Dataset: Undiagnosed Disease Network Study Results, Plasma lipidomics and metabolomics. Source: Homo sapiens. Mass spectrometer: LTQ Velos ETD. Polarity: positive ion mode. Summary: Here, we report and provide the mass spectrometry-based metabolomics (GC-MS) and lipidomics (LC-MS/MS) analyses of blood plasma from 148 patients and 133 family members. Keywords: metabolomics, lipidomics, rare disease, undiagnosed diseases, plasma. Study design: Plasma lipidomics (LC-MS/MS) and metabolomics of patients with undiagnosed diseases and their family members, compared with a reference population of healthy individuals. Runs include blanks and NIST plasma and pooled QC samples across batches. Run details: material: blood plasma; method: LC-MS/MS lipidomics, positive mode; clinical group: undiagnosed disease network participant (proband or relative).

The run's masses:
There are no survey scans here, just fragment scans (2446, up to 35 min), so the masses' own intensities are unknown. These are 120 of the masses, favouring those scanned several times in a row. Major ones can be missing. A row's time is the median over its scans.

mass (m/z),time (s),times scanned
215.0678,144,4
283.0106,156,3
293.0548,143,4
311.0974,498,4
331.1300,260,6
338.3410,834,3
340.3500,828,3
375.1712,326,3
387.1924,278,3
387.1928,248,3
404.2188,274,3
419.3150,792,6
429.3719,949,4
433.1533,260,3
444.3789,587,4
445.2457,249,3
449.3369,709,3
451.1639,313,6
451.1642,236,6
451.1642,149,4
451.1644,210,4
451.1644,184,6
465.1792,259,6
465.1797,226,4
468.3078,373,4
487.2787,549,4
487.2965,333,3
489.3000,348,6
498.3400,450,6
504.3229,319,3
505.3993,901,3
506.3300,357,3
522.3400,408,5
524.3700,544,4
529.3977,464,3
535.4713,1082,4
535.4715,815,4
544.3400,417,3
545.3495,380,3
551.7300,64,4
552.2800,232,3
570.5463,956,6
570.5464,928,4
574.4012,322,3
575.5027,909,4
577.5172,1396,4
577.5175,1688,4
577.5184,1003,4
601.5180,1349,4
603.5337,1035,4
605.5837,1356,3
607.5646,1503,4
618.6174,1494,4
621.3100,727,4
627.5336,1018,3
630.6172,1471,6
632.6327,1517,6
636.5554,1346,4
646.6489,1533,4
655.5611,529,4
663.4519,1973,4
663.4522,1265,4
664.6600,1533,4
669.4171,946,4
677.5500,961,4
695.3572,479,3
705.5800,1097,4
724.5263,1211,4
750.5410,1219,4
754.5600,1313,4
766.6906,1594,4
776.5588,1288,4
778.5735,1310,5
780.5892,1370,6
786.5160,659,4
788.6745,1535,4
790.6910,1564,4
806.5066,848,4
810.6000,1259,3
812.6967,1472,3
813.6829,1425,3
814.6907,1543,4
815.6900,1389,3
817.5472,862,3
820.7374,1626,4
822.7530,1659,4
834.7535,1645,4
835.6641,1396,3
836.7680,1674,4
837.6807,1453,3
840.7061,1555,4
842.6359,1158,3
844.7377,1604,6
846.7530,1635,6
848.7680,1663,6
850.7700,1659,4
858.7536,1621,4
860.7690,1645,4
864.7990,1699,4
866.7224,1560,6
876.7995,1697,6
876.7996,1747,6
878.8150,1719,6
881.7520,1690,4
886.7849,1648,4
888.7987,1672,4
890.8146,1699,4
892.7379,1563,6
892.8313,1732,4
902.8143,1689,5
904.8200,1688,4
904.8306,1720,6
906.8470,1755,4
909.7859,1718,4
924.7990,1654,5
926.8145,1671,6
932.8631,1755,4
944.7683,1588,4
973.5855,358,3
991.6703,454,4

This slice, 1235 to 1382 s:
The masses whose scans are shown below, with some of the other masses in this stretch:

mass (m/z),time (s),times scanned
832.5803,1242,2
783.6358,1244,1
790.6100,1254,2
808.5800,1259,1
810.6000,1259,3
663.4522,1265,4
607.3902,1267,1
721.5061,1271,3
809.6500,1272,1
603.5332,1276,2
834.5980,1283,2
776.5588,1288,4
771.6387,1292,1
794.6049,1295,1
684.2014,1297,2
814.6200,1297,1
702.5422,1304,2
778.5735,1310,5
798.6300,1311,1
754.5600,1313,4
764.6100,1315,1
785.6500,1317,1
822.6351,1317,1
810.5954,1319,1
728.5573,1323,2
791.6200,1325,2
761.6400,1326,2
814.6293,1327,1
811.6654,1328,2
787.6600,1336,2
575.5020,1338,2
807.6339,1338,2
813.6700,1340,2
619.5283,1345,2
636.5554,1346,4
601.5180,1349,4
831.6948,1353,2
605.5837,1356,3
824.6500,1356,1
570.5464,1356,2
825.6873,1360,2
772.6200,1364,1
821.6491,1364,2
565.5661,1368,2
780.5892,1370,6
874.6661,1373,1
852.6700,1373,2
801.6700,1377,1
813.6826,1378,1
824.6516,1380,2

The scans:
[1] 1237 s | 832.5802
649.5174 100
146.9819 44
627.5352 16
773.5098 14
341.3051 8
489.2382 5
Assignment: Tentatively the lipid PC 38:4 (C46H84NO8P, [M+Na]+).
Annotated peaks:
- 146.9819 = C2H5NaO4P+
- 341.3051 = C21H41O3+
- 489.2382 = C25H39NaO6P+
- 627.5352 = C41H71O4+
- 773.5098 = C43H75NaO8P+ (loss of C3H9N)

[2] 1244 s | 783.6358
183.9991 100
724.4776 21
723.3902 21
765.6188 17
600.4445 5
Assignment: Ion formula probably C45H88N2O6P+. This scan alone may not settle the call.

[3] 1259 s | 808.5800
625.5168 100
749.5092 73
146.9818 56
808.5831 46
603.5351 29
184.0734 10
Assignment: Ion formula probably C44H84NNaO8P+. Class: Glycerophospholipids.
Annotated peaks:
- 146.9818 = C2H5NaO4P+
- 603.5351 = C39H71O4+
- 749.5092 = C41H75NaO8P+ (loss of C3H9N)
- 808.5831 = C44H84NNaO8P+ (precursor)

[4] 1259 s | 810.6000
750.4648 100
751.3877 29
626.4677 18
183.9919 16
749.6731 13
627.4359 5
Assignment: Ion formula probably C46H85NO8P+. Some main peaks are unassigned, so the spectrum may be mixed.

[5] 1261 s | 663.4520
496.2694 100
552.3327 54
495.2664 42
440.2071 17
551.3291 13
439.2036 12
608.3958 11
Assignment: [M+H]+ of C42H63O4P, probably Tris(2,4-di-tert-butylphenyl)phosphate, CC(C)(C)c1ccc(OP(=O)(Oc2ccc(C(C)(C)C)cc2C(C)(C)C)Oc2ccc(C(C)(C)C)cc2C(C)(C)C)c(C(C)(C)C)c1.

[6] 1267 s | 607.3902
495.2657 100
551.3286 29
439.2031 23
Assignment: Ion C38H56O4P+, likely [M+H]+ of C38H55O4P; structure open. Class: Organic phosphoric acids and derivatives.
Candidates for C38H55O4P [M+H]+, with the chance of each:
- CC(C)(C)c1ccc(OP(=O)(Oc2ccc(C(C)(C)C)cc2C(C)(C)C)Oc2ccc(C(C)(C)C)cc2C(C)(C)C)cc1 (in silico) (16%)
- (2-tert-butylphenyl) bis(2,4-ditert-butylphenyl) phosphate, CC(C)(C)c1ccc(OP(=O)(Oc2ccccc2C(C)(C)C)Oc2ccc(C(C)(C)C)cc2C(C)(C)C)c(C(C)(C)C)c1 (4%)
- none of these (80%)
Annotated peaks:
- 439.2031 = C26H32O4P+ (loss of C12H24)
- 495.2657 = C30H40O4P+ (loss of C8H16)
- 551.3286 = C34H48O4P+ (loss of C4H8)

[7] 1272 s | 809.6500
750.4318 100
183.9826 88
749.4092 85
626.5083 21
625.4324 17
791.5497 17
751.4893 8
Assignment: Ion formula probably C47H90N2O6P+. This scan alone may not settle the call. Some main peaks are unassigned, so the spectrum may be mixed.

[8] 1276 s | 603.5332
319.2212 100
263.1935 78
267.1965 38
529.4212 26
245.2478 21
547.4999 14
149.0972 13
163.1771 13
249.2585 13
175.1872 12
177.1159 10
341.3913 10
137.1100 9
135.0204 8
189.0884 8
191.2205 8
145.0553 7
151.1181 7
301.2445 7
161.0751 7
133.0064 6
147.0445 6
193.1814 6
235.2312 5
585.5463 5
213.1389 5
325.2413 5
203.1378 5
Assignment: Ion formula probably C39H71O4+. Some main peaks are unassigned, so the spectrum may be mixed.

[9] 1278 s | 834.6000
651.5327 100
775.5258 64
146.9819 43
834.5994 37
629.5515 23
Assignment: Ion formula probably C46H86NNaO8P+. Class: Glycerophospholipids.
Annotated peaks:
- 146.9819 = C2H5NaO4P+
- 629.5515 = C41H73O4+
- 775.5258 = C43H77NaO8P+ (loss of C3H9N)
- 834.5994 = C46H86NNaO8P+ (precursor)

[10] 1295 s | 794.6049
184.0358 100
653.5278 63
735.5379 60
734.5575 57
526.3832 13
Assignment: Ion formula probably C46H85NO7P+.

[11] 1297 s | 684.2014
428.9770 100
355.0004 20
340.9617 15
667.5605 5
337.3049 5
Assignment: Likely siloxane background ion. This scan alone may not settle the call.

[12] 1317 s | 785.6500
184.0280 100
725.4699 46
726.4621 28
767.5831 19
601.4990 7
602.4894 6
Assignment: Ion C45H90N2O6P+, likely [M+H]+ of C45H89N2O6P; structure open.
Annotated peaks:
- 184.0280 = C8H9O3P+•
- 602.4894 = C34H69NO5P+ (loss of C11H21NO)

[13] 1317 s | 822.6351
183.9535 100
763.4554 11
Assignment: Ion formula probably C48H89NO7P+. This scan alone may not settle the call. Some main peaks are unassigned, so the spectrum may be mixed.

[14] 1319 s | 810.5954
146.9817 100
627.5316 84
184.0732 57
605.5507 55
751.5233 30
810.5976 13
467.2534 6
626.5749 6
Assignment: Ion formula probably C44H86NNaO8P+. This scan alone may not settle the call.
Annotated peaks:
- 146.9817 = C2H5NaO4P+
- 467.2534 = C23H41NaO6P+
- 605.5507 = C39H73O4+
- 627.5316 = C39H72NaO4+ (loss of C5H14NO4P)
- 751.5233 = C41H77NaO8P+ (loss of C3H9N)
- 810.5976 = C44H86NNaO8P+ (precursor)

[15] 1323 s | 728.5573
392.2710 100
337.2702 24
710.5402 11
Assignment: Composition C41H79NO7P+; not identified further. Class: Glycerophospholipids. This scan alone may not settle the call.

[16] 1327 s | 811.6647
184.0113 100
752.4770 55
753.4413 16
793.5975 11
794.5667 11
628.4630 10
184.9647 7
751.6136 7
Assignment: Ion formula probably C47H92N2O6P+. This scan alone may not settle the call.

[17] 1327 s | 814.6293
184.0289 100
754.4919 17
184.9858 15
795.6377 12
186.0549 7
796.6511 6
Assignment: Ion formula probably C46H89NO8P+. This scan alone may not settle the call.
Annotated peaks:
- 184.0289 = C8H9O3P+•
- 186.0549 = C11H8NO2+

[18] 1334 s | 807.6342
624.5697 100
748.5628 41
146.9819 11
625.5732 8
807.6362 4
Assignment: Tentatively the lipid SM 40:2;O2 (C45H89N2O6P, [M+Na]+).
Annotated peaks:
- 146.9819 = C2H5NaO4P+
- 748.5628 = C42H80NNaO6P+ (loss of C3H9N)
- 807.6362 = C45H89N2NaO6P+ (precursor)

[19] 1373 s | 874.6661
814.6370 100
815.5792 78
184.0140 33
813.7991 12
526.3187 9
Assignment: Ion formula probably C52H93NO7P+. This scan alone may not settle the call. Some main peaks are unassigned, so the spectrum may be mixed.

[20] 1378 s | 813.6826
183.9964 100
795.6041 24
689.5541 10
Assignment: Ion formula probably C47H94N2O6P+. This scan alone may not settle the call.

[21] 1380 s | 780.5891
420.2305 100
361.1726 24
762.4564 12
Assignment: Ion formula probably C45H83NO7P+.
Annotated peaks:
- 420.2305 = C23H35NO4P+

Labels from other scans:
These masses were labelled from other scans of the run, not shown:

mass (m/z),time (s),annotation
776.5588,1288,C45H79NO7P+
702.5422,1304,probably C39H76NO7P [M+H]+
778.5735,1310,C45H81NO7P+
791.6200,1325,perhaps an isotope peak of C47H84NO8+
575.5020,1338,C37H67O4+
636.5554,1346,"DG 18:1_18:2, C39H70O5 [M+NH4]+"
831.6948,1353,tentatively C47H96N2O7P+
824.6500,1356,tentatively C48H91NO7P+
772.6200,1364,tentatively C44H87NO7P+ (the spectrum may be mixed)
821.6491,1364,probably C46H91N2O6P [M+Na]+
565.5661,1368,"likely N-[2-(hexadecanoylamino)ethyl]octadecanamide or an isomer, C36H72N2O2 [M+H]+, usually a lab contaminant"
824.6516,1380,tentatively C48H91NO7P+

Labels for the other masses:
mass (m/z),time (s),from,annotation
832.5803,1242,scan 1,"tentatively PC 38:4, C46H84NO8P [M+Na]+"
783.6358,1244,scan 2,tentatively C45H88N2O6P+
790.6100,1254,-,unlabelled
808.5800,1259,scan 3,tentatively C44H84NNaO8P+
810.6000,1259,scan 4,tentatively C46H85NO8P+ (the spectrum may be mixed)
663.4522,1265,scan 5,"likely Tris(2,4-di-tert-butylphenyl)phosphate, C42H63O4P [M+H]+, usually a lab contaminant"
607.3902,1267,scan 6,probably C38H55O4P [M+H]+
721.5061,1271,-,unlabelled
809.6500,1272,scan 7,tentatively C47H90N2O6P+ (the spectrum may be mixed)
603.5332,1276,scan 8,tentatively C39H71O4+ (the spectrum may be mixed)
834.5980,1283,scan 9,tentatively C46H86NNaO8P+
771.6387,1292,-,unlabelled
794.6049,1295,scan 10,tentatively C46H85NO7P+
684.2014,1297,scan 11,probably a siloxane background ion
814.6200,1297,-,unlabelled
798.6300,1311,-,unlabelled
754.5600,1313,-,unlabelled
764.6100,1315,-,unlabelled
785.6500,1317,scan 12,probably C45H89N2O6P [M+H]+
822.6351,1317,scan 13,tentatively C48H89NO7P+ (the spectrum may be mixed)
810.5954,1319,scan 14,tentatively C44H86NNaO8P+
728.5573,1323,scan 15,probably C41H79NO7P+
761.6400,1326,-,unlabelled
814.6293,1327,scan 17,tentatively C46H89NO8P+
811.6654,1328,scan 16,tentatively C47H92N2O6P+
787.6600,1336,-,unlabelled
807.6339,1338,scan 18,"tentatively SM 40:2;O2, C45H89N2O6P [M+Na]+"
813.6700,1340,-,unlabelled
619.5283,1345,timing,probably [M+H]+ of the molecule that gives 636.5554 (DG 18:1_18:2)
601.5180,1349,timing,probably [M+H-H2O]+ of the molecule that gives 636.5554 (DG 18:1_18:2)
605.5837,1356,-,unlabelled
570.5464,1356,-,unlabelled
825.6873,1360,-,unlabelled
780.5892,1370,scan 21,tentatively C45H83NO7P+
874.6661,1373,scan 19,tentatively C52H93NO7P+ (the spectrum may be mixed)
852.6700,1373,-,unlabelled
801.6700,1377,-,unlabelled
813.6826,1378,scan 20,tentatively C47H94N2O6P+

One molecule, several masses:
- At 1346 s, 3 masses probably come from one molecule, DG 18:1_18:2 (C39H70O5): 636.5554 [M+NH4]+, 619.5283 [M+H]+ and 601.5180 [M+H-H2O]+.